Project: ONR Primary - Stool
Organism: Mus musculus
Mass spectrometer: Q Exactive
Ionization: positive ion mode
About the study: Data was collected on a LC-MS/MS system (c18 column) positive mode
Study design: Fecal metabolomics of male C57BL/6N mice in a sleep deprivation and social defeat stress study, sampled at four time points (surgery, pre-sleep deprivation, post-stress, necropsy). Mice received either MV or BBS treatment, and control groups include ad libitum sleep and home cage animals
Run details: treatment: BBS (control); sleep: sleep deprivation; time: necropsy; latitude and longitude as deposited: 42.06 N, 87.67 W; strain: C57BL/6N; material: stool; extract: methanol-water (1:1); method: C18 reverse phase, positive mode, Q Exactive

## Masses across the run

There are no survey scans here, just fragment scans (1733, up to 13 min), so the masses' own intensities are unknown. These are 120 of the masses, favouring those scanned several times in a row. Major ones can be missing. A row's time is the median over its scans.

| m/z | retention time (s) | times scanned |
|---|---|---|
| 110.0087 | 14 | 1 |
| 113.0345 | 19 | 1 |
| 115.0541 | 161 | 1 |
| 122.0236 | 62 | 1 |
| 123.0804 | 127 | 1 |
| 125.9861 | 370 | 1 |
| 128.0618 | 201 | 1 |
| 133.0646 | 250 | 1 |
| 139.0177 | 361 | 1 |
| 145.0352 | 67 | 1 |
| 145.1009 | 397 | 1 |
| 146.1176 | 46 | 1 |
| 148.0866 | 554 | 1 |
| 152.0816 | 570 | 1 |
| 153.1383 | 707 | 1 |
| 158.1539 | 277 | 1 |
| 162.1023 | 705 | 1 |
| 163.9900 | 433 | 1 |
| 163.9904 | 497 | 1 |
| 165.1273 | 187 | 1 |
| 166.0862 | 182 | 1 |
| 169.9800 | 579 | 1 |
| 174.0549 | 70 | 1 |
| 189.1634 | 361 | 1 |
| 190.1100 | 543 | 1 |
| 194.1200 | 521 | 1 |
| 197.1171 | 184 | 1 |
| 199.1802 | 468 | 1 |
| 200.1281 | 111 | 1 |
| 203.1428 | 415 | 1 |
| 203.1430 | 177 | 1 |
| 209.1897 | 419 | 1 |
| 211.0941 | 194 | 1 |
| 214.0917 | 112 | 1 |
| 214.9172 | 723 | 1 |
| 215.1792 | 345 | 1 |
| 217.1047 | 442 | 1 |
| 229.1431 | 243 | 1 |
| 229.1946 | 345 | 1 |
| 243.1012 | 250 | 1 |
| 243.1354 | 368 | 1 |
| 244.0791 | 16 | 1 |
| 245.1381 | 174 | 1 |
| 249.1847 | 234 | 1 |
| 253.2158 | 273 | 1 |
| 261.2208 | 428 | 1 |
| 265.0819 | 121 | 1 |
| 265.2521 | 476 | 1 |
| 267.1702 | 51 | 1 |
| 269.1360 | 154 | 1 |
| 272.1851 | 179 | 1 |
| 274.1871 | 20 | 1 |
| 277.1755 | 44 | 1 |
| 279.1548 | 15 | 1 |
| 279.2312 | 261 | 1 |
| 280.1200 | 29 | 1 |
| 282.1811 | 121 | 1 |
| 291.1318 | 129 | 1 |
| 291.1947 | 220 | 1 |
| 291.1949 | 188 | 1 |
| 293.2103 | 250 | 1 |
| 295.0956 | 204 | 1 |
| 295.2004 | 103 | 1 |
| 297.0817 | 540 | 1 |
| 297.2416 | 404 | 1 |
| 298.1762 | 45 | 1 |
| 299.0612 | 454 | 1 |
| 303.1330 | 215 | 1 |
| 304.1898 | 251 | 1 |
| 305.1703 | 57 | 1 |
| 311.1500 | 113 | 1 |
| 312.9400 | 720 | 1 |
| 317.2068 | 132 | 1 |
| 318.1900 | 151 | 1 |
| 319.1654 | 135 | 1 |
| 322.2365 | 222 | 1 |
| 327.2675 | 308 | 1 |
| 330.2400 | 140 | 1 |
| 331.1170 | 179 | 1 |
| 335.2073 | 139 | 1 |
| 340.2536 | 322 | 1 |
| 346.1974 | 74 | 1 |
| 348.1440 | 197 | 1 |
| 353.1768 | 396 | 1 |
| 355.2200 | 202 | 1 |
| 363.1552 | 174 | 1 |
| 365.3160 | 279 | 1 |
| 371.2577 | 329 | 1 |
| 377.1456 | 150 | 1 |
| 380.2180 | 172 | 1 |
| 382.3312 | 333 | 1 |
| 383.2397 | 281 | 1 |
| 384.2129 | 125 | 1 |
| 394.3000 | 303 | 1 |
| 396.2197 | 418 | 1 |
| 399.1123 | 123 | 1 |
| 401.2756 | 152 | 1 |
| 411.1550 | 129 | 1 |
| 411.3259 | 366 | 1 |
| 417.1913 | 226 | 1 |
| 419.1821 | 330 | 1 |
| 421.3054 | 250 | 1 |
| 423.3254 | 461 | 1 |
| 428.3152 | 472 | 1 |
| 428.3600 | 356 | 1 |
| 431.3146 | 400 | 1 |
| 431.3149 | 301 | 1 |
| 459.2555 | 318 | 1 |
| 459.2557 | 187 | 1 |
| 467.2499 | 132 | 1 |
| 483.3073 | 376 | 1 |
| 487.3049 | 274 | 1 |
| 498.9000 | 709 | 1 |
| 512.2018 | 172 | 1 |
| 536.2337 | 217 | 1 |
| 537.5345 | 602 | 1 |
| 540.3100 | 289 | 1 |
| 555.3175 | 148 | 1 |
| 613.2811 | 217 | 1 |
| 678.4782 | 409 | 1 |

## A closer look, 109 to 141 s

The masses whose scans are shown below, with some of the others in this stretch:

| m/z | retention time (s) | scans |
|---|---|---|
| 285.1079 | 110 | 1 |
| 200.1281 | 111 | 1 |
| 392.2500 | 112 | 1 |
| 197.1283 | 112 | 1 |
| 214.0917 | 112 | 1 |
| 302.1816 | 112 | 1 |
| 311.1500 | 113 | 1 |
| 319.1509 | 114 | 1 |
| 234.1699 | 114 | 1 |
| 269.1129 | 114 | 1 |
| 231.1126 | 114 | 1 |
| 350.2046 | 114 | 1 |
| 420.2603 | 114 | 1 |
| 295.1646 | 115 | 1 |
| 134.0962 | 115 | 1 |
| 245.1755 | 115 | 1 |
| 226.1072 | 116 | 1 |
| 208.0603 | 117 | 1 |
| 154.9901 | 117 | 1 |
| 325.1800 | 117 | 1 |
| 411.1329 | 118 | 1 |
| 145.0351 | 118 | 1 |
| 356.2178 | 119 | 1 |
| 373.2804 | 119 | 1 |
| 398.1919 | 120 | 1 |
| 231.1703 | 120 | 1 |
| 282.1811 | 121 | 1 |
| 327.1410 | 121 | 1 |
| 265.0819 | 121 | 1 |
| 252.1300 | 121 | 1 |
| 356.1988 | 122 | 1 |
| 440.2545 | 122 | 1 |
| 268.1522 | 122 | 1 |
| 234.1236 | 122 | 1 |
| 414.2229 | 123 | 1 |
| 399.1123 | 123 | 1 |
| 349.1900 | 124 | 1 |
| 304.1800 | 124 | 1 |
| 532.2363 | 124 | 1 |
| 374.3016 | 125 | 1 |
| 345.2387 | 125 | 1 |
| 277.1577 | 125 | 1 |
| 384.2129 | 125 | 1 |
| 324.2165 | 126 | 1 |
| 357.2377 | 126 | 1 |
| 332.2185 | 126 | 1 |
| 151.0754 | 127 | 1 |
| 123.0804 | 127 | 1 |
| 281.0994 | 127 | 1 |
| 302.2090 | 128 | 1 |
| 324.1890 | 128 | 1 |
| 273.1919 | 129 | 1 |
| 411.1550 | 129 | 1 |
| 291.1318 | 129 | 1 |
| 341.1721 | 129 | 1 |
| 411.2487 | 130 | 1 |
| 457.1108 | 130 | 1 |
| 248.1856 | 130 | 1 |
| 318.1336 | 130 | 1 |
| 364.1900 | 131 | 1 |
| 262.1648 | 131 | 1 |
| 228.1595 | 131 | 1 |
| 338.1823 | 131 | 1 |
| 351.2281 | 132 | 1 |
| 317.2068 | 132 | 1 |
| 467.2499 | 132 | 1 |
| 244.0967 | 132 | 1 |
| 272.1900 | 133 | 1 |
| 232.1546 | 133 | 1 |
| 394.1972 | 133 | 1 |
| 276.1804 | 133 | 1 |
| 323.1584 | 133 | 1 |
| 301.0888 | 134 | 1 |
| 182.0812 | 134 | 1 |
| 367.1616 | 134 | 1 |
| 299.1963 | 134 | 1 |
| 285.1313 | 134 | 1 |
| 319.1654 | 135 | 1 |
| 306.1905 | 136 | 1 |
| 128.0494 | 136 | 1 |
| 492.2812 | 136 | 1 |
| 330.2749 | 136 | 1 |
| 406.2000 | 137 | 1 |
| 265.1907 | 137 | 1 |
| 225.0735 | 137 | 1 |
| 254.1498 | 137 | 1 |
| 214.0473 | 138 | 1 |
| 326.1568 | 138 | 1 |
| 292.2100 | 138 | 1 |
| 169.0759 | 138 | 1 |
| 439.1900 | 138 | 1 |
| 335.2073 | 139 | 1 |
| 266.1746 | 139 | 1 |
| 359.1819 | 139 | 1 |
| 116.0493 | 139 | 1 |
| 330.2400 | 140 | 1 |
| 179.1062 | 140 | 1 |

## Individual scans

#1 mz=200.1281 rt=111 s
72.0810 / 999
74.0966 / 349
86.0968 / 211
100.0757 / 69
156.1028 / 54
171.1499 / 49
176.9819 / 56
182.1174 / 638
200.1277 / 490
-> C10H18NO3+; most likely C10H17NO3 as [M+H]+. No structure assigned.
Peak formulas, by exact mass:
- 72.0810: C4H10N+
- 74.0966: C4H12N+
- 86.0968: C5H12N+
- 100.0757: C5H10NO+
- 156.1028: C8H14NO2+
- 182.1174: C10H16NO2+
- 200.1277: precursor

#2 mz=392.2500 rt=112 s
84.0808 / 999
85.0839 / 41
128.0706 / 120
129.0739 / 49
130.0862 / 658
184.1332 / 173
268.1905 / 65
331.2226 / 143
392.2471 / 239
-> Small ions: 130.0862 C6H12NO2+, 128.0706 C6H10NO2+, 84.0808 C5H10N+. Commonly read as 84.0808 (lysine or pipecolate immonium), though other structures fit.

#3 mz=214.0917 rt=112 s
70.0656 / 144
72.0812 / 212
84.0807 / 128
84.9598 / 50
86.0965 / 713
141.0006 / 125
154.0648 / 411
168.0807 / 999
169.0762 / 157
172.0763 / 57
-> Small ions: 72.0812 C4H10N+, 70.0656 C4H8N+.

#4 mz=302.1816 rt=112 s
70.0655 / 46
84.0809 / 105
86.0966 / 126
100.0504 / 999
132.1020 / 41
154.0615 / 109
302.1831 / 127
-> Ion formula probably C12H24N5O4+.
Peak formulas, by exact mass:
- 70.0655: C4H8N+
- 84.0809: C5H10N+
- 86.0966: C5H12N+
- 100.0504: C3H6N3O+
- 132.1020: C6H14NO2+
- 154.0615: C6H8N3O2+
- 302.1831: precursor

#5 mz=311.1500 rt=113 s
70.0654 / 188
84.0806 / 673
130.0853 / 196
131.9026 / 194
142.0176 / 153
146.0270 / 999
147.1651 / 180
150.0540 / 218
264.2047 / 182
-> Ion formula probably C16H24NO3S+. What was isolated is the M+1 isotope of that ion.

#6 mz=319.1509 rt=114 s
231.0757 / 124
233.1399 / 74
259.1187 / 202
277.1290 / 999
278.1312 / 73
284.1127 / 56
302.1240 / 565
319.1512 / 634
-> Ion formula probably C14H19N6O3+.
Peak formulas, by exact mass:
- 231.0757: C12H11N2O3+
- 233.1399: C12H17N4O+
- 259.1187: C13H15N4O2+
- 277.1290: C13H17N4O3+
- 302.1240: C14H16N5O3+
- 319.1512: precursor

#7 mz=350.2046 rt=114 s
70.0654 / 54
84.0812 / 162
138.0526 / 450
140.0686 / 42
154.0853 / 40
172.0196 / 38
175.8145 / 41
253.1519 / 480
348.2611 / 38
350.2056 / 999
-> C16H29N3NaO4+; most likely C16H29N3O4 as [M+Na]+. No structure assigned. Class: Carboxylic acids and derivatives.
Chance of each structure for C16H29N3O4 [M+Na]+:
- 0.22 Val-Leu-Pro, CC(C)CC(NC(=O)C(N)C(C)C)C(=O)N1CCCC1C(=O)O
- 0.14 Val-Ile-Pro, CCC(C)C(NC(=O)C(N)C(C)C)C(=O)N1CCCC1C(=O)O
- 0.64 other
Peak formulas, by exact mass:
- 70.0654: C4H8N+
- 84.0812: C5H10N+
- 138.0526: C5H9NNaO2+
- 140.0686: C5H11NNaO2+
- 154.0853: C8H12NO2+
- 253.1519: C11H22N2NaO3+
- 350.2056: precursor

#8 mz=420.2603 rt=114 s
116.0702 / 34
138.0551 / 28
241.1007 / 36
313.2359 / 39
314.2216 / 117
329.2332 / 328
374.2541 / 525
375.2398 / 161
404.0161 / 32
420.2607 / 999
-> Mass differences fit CH3NO to 375.2398, CH2O2 to 374.2541. Small ions: 138.0551 C7H8NO2+, 116.0702 C5H10NO2+.

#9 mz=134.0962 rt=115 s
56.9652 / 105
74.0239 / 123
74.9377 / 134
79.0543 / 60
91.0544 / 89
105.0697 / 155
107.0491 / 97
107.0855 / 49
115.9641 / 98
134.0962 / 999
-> The ion is C9H12N+. This scan alone may not settle the call.

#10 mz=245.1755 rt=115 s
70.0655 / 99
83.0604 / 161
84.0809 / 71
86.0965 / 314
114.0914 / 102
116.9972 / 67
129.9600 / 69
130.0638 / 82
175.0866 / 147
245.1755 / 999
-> Ion formula probably C14H21N4+. This scan alone may not settle the call.
Peak formulas, by exact mass:
- 70.0655: C4H8N+
- 83.0604: C4H7N2+
- 84.0809: C5H10N+
- 86.0965: C5H12N+
- 245.1755: precursor

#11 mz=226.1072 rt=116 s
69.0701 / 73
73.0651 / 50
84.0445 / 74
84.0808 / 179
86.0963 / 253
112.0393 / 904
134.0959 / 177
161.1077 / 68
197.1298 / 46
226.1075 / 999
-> Ion formula probably C11H16NO4+. This scan alone may not settle the call.
Peak formulas, by exact mass:
- 69.0701: C5H9+
- 73.0651: C4H9O+
- 84.0445: C4H6NO+
- 84.0808: C5H10N+
- 86.0963: C5H12N+
- 112.0393: C5H6NO2+
- 134.0959: C9H12N+
- 226.1075: precursor

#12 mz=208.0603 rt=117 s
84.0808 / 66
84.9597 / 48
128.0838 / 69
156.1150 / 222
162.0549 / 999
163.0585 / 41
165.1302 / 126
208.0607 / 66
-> C10H10NO4+; most likely C10H9NO4 as [M+H]+. No structure assigned.
Chance of each structure for C10H9NO4 [M+H]+:
- 0.05 2-(6-hydroxy-2-oxo-1,3-dihydroindol-3-yl)acetic acid, O=C(O)CC1C(=O)Nc2cc(O)ccc21
- 0.04 2-(5,6-dihydroxy-1H-indol-3-yl)acetic acid, O=C(O)Cc1c[nH]c2cc(O)c(O)cc12
- 0.03 JS-1, O=C(O)C1Cc2cc(O)c(O)cc2C=N1
- 0.88 other
Peak formulas, by exact mass:
- 162.0549: C9H8NO2+
- 208.0607: precursor

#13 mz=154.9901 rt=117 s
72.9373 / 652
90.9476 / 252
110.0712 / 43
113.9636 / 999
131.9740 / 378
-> Reads as inorganic or metal-containing ion.

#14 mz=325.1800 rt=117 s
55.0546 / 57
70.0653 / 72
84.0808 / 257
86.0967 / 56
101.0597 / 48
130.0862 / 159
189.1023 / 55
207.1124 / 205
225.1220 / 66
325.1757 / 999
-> Small ions: 130.0862 C6H12NO2+, 101.0597 C5H9O2+, 86.0967 C5H12N+, 84.0808 C5H10N+, 70.0653 C4H8N+, 55.0546 C4H7+. Commonly read as 86.0967 (leucine or isoleucine immonium), 84.0808 (lysine or pipecolate immonium), 70.0653 (proline immonium), though other structures fit.

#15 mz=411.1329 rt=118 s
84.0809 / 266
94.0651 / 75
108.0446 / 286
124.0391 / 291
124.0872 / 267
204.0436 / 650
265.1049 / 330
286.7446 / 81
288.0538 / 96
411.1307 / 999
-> Ion formula probably C17H23N4O6S+.
Chance of each structure for C17H22N4O6S [M+H]+:
- 0.12 Cc1cc(C)nc(NS(=O)(=O)c2ccc(NC3OCC(O)C(O)C3O)cc2)n1 (in silico)
- 0.88 other
Peak formulas, by exact mass:
- 84.0809: C5H10N+
- 94.0651: C6H8N+
- 108.0446: C6H6NO+
- 124.0391: C6H6NO2+
- 124.0872: C6H10N3+
- 265.1049: C12H15N3O4+•
- 288.0538: C11H14NO6S+
- 411.1307: precursor

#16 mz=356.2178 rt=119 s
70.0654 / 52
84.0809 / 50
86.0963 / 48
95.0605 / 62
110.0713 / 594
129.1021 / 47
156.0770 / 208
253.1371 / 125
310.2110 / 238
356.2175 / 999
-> C17H30N3O5+; most likely C17H29N3O5 as [M+H]+. No structure assigned.
Peak formulas, by exact mass:
- 70.0654: C4H8N+
- 84.0809: C5H10N+
- 86.0963: C5H12N+
- 95.0605: C5H7N2+
- 110.0713: C5H8N3+
- 129.1021: C6H13N2O+
- 156.0770: C6H10N3O2+
- 356.2175: precursor

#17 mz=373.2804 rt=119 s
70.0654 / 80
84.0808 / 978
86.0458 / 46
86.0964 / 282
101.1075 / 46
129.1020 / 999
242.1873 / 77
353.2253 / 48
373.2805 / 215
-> [M+H]+ of C18H36N4O4; a weak lead is Leu-Lys-Leu, CC(C)CC(N)C(=O)NC(CCCCN)C(=O)NC(CC(C)C)C(=O)O or something close to it.
Peak formulas, by exact mass:
- 70.0654: C4H8N+
- 84.0808: C5H10N+
- 86.0964: C5H12N+
- 101.1075: C5H13N2+
- 129.1020: C6H13N2O+
- 373.2805: precursor

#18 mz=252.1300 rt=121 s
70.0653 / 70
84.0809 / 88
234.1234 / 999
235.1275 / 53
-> Small ions: 84.0809 C5H10N+.

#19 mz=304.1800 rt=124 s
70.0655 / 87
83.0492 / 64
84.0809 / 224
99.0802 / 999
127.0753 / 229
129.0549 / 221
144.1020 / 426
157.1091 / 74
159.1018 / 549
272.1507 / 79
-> Small ions: 144.1020 C7H14NO2+, 127.0753 C7H11O2+, 99.0802 C6H11O+, 84.0809 C5H10N+, 83.0492 C5H7O+, 70.0655 C4H8N+. Commonly read as 84.0809 (lysine or pipecolate immonium), though other structures fit.

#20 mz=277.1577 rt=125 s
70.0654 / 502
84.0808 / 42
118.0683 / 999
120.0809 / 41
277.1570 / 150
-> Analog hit: Met-Leu | CSCCC(N)C(=O)NC(CC(C)C)C(=O)O | [M+H]+ | delta +14.0157 | +CH2. That gives C12H24N2O3S ([M+H]+). Reads as one more CH2 (methylated form or homolog).
Peak formulas, by exact mass:
- 70.0654: C4H8N+
- 84.0808: C5H10N+
- 118.0683: C5H12NS+
- 120.0809: C8H10N+
- 277.1570: precursor

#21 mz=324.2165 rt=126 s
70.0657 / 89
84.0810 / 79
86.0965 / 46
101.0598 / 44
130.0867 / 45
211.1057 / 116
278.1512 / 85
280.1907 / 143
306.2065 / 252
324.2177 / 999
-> The ion is C18H30NO4+.
Peak formulas, by exact mass:
- 70.0657: C4H8N+
- 84.0810: C5H10N+
- 86.0965: C5H12N+
- 101.0598: C5H9O2+
- 130.0867: C6H12NO2+
- 278.1512: C16H22O4+•
- 280.1907: C16H26NO3+
- 306.2065: C18H28NO3+
- 324.2177: precursor

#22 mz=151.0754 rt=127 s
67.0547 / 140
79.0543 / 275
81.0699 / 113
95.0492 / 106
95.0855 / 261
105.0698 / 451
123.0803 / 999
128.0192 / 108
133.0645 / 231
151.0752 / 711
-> The ion is C9H11O2+.
Chance of each structure for C9H12O3 [M+H-H2O]+:
- 0.12 4-(cyclopenten-1-yl)-4-oxobutanoic acid, O=C(O)CCC(=O)C1=CCCC1
- 0.08 3-(4-oxocyclohex-2-en-1-yl)propanoic acid, O=C(O)CCC1C=CC(=O)CC1
- 0.80 other
Peak formulas, by exact mass:
- 67.0547: C5H7+
- 79.0543: C6H7+
- 81.0699: C6H9+
- 95.0492: C6H7O+
- 95.0855: C7H11+
- 105.0698: C8H9+
- 123.0803: C8H11O+
- 133.0645: C9H9O+
- 151.0752: precursor

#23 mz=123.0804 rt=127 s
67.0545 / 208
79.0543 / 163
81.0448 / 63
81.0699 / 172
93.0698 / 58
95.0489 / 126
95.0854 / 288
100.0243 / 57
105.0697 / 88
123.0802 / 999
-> The ion is C8H11O+.
Peak formulas, by exact mass:
- 67.0545: C5H7+
- 79.0543: C6H7+
- 81.0699: C6H9+
- 93.0698: C7H9+
- 95.0489: C6H7O+
- 95.0854: C7H11+
- 105.0697: C8H9+
- 123.0802: precursor

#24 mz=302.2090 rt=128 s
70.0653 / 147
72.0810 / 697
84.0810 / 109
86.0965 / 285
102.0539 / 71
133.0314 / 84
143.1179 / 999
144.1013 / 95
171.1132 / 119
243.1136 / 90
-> Small ions: 171.1132 C8H15N2O2+, 143.1179 C7H15N2O+, 86.0965 C5H12N+, 84.0810 C5H10N+, 72.0810 C4H10N+, 70.0653 C4H8N+. Commonly read as 86.0965 (leucine or isoleucine immonium), though other structures fit.

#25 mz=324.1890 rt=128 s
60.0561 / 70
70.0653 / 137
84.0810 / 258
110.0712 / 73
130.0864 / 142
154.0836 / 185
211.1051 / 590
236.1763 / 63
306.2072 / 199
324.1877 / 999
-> C14H27N3NaO4+; most likely C14H27N3O4 as [M+Na]+. No structure assigned.
Peak formulas, by exact mass:
- 70.0653: C4H8N+
- 84.0810: C5H10N+
- 110.0712: C5H8N3+
- 130.0864: C6H12NO2+
- 154.0836: C6H13NNaO2+
- 211.1051: C8H16N2NaO3+
- 236.1763: C13H22N3O+
- 324.1877: precursor

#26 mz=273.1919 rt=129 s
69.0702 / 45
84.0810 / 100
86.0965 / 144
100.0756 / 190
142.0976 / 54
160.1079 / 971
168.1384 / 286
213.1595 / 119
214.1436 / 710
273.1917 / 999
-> C12H25N4O3+; most likely C12H24N4O3 as [M+H]+. No structure assigned. Class: Carboxylic acids and derivatives.
Chance of each structure for C12H24N4O3 [M+H]+:
- 0.18 CCC(C)C(NC(=O)CCCCNC(=N)N)C(=O)O (in silico)
- 0.04 CC(C)CC(NC(=O)CCCCNC(=N)N)C(=O)O (in silico)
- 0.78 other
Peak formulas, by exact mass:
- 69.0702: C5H9+
- 84.0810: C5H10N+
- 86.0965: C5H12N+
- 100.0756: C5H10NO+
- 142.0976: C6H12N3O+
- 160.1079: C6H14N3O2+
- 168.1384: C10H18NO+
- 213.1595: C11H21N2O2+
- 214.1436: C11H20NO3+
- 273.1917: precursor

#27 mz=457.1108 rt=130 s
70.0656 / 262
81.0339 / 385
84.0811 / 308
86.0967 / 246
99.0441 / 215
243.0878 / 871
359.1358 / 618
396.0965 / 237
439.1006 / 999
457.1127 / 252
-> Formula C17H21N4O9P, ion [M+H]+. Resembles flavin mononucleotide (n1(CC(O)C(O)C(O)COP(=O)(O)O)c2nc(=O)[nH]c(=O)c-2nc2cc(C)c(C)cc21) but not peak for peak; possibly an isomer.
Peak formulas, by exact mass:
- 70.0656: C4H8N+
- 81.0339: C5H5O+
- 84.0811: C5H10N+
- 99.0441: C5H7O2+
- 243.0878: C12H11N4O2+
- 359.1358: C17H19N4O5+
- 396.0965: C16H19N3O7P+
- 439.1006: C17H20N4O8P+
- 457.1127: precursor

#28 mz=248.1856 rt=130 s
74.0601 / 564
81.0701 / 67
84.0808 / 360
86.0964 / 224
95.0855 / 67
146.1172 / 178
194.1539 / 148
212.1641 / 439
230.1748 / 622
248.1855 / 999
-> C12H26NO4+; most likely C12H25NO4 as [M+H]+. No structure assigned.
Peak formulas, by exact mass:
- 74.0601: C3H8NO+
- 81.0701: C6H9+
- 84.0808: C5H10N+
- 86.0964: C5H12N+
- 95.0855: C7H11+
- 146.1172: C7H16NO2+
- 194.1539: C12H20NO+
- 212.1641: C12H22NO2+
- 230.1748: C12H24NO3+
- 248.1855: precursor

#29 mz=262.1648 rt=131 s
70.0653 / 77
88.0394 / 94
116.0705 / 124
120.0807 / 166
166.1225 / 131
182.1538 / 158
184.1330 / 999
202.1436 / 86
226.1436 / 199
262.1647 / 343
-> The ion is C12H24NO5+.
Peak formulas, by exact mass:
- 70.0653: C4H8N+
- 88.0394: C3H6NO2+
- 116.0705: C5H10NO2+
- 120.0807: C8H10N+
- 166.1225: C10H16NO+
- 182.1538: C11H20NO+
- 184.1330: C10H18NO2+
- 202.1436: C10H20NO3+
- 226.1436: C12H20NO3+
- 262.1647: precursor

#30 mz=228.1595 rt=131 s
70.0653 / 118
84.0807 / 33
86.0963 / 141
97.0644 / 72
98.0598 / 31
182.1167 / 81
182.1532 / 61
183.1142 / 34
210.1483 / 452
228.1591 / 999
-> The ion is C12H22NO3+.
Peak formulas, by exact mass:
- 70.0653: C4H8N+
- 84.0807: C5H10N+
- 86.0963: C5H12N+
- 97.0644: C6H9O+
- 98.0598: C5H8NO+
- 182.1167: C10H16NO2+
- 182.1532: C11H20NO+
- 210.1483: C12H20NO2+
- 228.1591: precursor

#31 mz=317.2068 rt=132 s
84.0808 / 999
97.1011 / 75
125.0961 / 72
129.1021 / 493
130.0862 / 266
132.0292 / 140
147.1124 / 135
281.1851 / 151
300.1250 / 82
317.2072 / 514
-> C15H29N2O5+; most likely C15H28N2O5 as [M+H]+. No structure assigned. Class: Carboxylic acids and derivatives.
Chance of each structure for C15H28N2O5 [M+H]+:
- 0.17 9-[[(1S)-5-amino-1-carboxypentyl]amino]-9-oxononanoic acid, NCCCCC(NC(=O)CCCCCCCC(=O)O)C(=O)O (in silico)
- 0.11 9-[[(5S)-5-amino-5-carboxypentyl]amino]-9-oxononanoic acid, NC(CCCCNC(=O)CCCCCCCC(=O)O)C(=O)O
- 0.72 other
Peak formulas, by exact mass:
- 84.0808: C5H10N+
- 97.1011: C7H13+
- 125.0961: C8H13O+
- 129.1021: C6H13N2O+
- 130.0862: C6H12NO2+
- 132.0292: C4H6NO4+
- 147.1124: C6H15N2O2+
- 281.1851: C15H25N2O3+
- 317.2072: precursor

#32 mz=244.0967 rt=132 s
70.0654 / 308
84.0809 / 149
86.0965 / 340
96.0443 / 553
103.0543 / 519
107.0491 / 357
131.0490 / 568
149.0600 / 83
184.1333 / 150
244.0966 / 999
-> The ion is C14H14NO3+.
Peak formulas, by exact mass:
- 70.0654: C4H8N+
- 96.0443: C5H6NO+
- 103.0543: C8H7+
- 107.0491: C7H7O+
- 131.0490: C9H7O+
- 149.0600: C9H9O2+
- 244.0966: precursor

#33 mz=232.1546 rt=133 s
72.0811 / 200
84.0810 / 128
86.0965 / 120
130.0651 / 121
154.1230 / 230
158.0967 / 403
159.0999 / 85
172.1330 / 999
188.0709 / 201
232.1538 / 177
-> The ion is C11H22NO4+. Class: Carboxylic acids and derivatives.
Peak formulas, by exact mass:
- 72.0811: C4H10N+
- 84.0810: C5H10N+
- 86.0965: C5H12N+
- 130.0651: C9H8N+
- 154.1230: C9H16NO+
- 172.1330: C9H18NO2+
- 232.1538: precursor

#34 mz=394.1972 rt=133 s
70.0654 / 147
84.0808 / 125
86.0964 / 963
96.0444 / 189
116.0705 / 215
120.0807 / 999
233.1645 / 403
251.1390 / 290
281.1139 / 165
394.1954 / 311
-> C19H28N3O6+; most likely C19H27N3O6 as [M+H]+. No structure assigned.
Chance of each structure for C19H27N3O6 [M+H]+:
- 0.51 Ile-Phe-Asp, CCC(C)C(N)C(=O)NC(Cc1ccccc1)C(=O)NC(CC(=O)O)C(=O)O
- 0.09 Leu-Phe-Asp, CC(C)CC(N)C(=O)NC(Cc1ccccc1)C(=O)NC(CC(=O)O)C(=O)O
- 0.40 other
Peak formulas, by exact mass:
- 70.0654: C4H8N+
- 84.0808: C5H10N+
- 86.0964: C5H12N+
- 96.0444: C5H6NO+
- 116.0705: C5H10NO2+
- 120.0807: C8H10N+
- 233.1645: C14H21N2O+
- 251.1390: C13H19N2O3+
- 281.1139: C13H17N2O5+
- 394.1954: precursor

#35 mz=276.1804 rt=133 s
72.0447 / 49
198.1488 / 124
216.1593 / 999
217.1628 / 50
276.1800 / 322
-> C13H26NO5+; most likely C13H25NO5 as [M+H]+. No structure assigned.
Peak formulas, by exact mass:
- 72.0447: C3H6NO+
- 198.1488: C11H20NO2+
- 216.1593: C11H22NO3+
- 276.1800: precursor

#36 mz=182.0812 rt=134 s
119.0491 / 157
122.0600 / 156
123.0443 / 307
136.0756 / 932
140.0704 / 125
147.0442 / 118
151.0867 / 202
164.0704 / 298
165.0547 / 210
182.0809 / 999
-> The ion is C9H12NO3+.
Peak formulas, by exact mass:
- 119.0491: C8H7O+
- 122.0600: C7H8NO+
- 123.0443: C7H7O2+
- 136.0756: C8H10NO+
- 140.0704: C7H10NO2+
- 147.0442: C9H7O2+
- 164.0704: C9H10NO2+
- 165.0547: C9H9O3+
- 182.0809: precursor

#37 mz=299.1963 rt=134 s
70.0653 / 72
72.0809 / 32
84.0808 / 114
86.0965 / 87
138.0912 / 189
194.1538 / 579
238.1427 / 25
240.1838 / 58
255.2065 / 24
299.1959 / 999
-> Ion formula probably C15H27N2O4+.
Peak formulas, by exact mass:
- 70.0653: C4H8N+
- 72.0809: C4H10N+
- 84.0808: C5H10N+
- 86.0965: C5H12N+
- 138.0912: C8H12NO+
- 194.1538: C12H20NO+
- 238.1427: C13H20NO3+
- 255.2065: C14H27N2O2+
- 299.1959: precursor

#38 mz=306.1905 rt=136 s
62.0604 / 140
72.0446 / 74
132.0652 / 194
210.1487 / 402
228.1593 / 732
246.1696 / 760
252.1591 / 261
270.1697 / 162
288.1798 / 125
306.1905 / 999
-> C14H28NO6+; most likely C14H27NO6 as [M+H]+. No structure assigned.
Peak formulas, by exact mass:
- 62.0604: C2H8NO+
- 72.0446: C3H6NO+
- 132.0652: C5H10NO3+
- 210.1487: C12H20NO2+
- 228.1593: C12H22NO3+
- 246.1696: C12H24NO4+
- 252.1591: C14H22NO3+
- 270.1697: C14H24NO4+
- 288.1798: C14H26NO5+
- 306.1905: precursor

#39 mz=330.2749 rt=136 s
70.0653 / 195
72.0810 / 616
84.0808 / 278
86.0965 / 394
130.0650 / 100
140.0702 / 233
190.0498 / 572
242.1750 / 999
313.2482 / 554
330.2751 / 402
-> C17H36N3O3+; most likely C17H35N3O3 as [M+H]+. No structure assigned.
Chance of each structure for C17H35N3O3 [M+H]+:
- 0.14 NCCCCNCCCNC(=O)CCCCCCCCC(=O)O (in silico)
- 0.07 NCCCNCCCCNC(=O)CCCCCCCCC(=O)O (in silico)
- 0.79 other
Peak formulas, by exact mass:
- 70.0653: C4H8N+
- 72.0810: C4H10N+
- 84.0808: C5H10N+
- 86.0965: C5H12N+
- 130.0650: C9H8N+
- 140.0702: C7H10NO2+
- 242.1750: C13H24NO3+
- 313.2482: C17H33N2O3+
- 330.2751: precursor

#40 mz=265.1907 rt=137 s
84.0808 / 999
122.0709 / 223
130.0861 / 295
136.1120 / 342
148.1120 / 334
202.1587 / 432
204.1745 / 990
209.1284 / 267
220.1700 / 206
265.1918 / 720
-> Ion formula probably C15H25N2O2+. Class: Carboxylic acids and derivatives.
Peak formulas, by exact mass:
- 84.0808: C5H10N+
- 130.0861: C6H12NO2+
- 136.1120: C9H14N+
- 148.1120: C10H14N+
- 202.1587: C14H20N+
- 204.1745: C14H22N+
- 209.1284: C11H17N2O2+
- 220.1700: C14H22NO+
- 265.1918: precursor

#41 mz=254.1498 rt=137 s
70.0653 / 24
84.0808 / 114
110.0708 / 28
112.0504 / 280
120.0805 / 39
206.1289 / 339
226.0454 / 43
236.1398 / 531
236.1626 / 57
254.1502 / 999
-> C12H20N3O3+; most likely C12H19N3O3 as [M+H]+. No structure assigned.
Peak formulas, by exact mass:
- 70.0653: C4H8N+
- 84.0808: C5H10N+
- 110.0708: C5H8N3+
- 112.0504: C4H6N3O+
- 120.0805: C8H10N+
- 206.1289: C11H16N3O+
- 236.1398: C12H18N3O2+
- 254.1502: precursor

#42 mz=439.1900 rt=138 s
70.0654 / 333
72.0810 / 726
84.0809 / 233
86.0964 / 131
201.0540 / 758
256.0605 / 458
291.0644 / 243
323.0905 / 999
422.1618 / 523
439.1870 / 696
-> Small ions: 86.0964 C5H12N+, 84.0809 C5H10N+, 72.0810 C4H10N+, 70.0654 C4H8N+. Commonly read as 84.0809 (lysine or pipecolate immonium), 70.0654 (proline immonium), though other structures fit.

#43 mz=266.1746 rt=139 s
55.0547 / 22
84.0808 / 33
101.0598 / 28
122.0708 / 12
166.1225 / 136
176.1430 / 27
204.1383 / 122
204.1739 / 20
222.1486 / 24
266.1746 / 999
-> The ion is C15H24NO3+.
Peak formulas, by exact mass:
- 55.0547: C4H7+
- 84.0808: C5H10N+
- 101.0598: C5H9O2+
- 166.1225: C10H16NO+
- 176.1430: C12H18N+
- 204.1383: C13H18NO+
- 204.1739: C14H22N+
- 222.1486: C13H20NO2+
- 266.1746: precursor

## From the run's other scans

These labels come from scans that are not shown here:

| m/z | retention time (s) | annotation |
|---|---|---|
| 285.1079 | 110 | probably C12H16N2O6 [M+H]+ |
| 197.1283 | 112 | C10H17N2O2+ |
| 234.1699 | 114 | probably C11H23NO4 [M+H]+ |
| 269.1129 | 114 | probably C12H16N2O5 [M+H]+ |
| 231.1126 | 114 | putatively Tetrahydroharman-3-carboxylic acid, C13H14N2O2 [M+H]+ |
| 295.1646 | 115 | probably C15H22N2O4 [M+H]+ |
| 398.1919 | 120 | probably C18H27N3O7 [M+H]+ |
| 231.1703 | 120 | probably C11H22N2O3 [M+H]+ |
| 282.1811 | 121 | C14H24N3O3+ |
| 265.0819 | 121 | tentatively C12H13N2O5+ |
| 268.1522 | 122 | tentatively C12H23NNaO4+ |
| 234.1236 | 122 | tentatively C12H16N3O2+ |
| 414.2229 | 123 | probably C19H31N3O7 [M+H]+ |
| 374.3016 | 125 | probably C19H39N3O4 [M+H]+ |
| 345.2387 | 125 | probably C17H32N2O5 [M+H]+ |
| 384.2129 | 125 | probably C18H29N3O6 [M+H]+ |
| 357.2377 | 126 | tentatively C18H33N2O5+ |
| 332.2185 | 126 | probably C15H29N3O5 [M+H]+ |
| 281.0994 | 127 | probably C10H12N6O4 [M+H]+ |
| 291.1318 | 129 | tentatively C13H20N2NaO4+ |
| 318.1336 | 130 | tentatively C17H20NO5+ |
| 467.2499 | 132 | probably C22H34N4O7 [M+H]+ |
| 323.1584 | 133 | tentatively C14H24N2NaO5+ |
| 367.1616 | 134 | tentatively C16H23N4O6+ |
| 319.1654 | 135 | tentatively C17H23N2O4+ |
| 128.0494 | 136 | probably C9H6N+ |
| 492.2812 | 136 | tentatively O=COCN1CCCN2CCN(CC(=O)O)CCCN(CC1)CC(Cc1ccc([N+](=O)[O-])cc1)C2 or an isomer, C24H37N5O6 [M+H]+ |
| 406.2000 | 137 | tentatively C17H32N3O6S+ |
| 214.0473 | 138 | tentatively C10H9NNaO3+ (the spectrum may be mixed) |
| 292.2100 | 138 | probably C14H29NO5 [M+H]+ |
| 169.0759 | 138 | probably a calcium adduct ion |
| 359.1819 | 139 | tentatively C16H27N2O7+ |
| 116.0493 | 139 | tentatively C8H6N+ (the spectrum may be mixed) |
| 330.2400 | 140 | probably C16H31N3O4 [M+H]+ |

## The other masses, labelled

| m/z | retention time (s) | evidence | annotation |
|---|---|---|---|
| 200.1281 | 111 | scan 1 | probably C10H17NO3 [M+H]+ |
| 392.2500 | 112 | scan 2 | unlabelled |
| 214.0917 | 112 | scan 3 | unlabelled |
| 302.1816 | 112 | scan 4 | tentatively C12H24N5O4+ |
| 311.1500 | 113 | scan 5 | perhaps an isotope peak of C16H24NO3S+ |
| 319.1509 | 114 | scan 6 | tentatively C14H19N6O3+ |
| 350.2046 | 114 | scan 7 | probably C16H29N3O4 [M+Na]+ |
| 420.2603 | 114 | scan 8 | unlabelled |
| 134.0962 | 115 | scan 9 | probably C9H12N+ |
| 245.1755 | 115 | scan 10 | tentatively C14H21N4+ |
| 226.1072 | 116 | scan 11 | tentatively C11H16NO4+ |
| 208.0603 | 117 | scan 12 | probably C10H9NO4 [M+H]+ |
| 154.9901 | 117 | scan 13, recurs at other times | probably an inorganic or metal-containing ion (perhaps background, or a peak's tail) |
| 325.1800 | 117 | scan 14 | unlabelled |
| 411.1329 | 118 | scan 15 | tentatively C17H23N4O6S+ |
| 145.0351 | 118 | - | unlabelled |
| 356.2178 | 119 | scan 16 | probably C17H29N3O5 [M+H]+ |
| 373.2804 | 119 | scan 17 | tentatively Leu-Lys-Leu or an isomer, C18H36N4O4 [M+H]+ |
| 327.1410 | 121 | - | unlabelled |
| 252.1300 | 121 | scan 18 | unlabelled |
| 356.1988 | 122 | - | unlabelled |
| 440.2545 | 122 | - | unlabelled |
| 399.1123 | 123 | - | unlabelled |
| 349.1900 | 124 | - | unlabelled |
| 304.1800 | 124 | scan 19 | unlabelled |
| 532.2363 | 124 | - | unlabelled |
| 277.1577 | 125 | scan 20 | probably C12H24N2O3S [M+H]+ |
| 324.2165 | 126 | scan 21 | C18H30NO4+ |
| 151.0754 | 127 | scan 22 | C9H11O2+ |
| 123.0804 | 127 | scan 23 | C8H11O+ |
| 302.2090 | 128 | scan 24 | unlabelled |
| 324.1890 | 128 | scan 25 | probably C14H27N3O4 [M+Na]+ |
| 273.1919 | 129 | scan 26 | probably C12H24N4O3 [M+H]+ |
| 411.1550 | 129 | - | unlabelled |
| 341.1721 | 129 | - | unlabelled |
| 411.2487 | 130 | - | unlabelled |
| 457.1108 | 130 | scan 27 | tentatively flavin mononucleotide or an isomer, C17H21N4O9P [M+H]+ |
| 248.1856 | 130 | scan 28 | probably C12H25NO4 [M+H]+ |
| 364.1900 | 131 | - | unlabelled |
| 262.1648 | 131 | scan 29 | C12H24NO5+ |
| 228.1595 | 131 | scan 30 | C12H22NO3+ |
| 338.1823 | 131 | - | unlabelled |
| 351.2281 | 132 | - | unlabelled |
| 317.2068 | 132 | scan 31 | probably C15H28N2O5 [M+H]+ |
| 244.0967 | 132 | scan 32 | C14H14NO3+ |
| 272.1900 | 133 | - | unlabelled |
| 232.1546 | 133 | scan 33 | C11H22NO4+ |
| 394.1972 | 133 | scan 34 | probably C19H27N3O6 [M+H]+ |
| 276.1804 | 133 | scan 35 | probably C13H25NO5 [M+H]+ |
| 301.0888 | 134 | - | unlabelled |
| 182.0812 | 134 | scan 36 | C9H12NO3+ |
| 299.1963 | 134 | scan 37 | tentatively C15H27N2O4+ |
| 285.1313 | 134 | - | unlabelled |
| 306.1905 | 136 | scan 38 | probably C14H27NO6 [M+H]+ |
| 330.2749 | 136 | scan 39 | probably C17H35N3O3 [M+H]+ |
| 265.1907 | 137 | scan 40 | tentatively C15H25N2O2+ |
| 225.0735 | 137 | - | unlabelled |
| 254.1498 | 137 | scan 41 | probably C12H19N3O3 [M+H]+ |
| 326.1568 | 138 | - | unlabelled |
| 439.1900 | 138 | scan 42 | unlabelled |
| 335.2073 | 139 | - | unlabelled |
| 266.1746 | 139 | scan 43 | C15H24NO3+ |
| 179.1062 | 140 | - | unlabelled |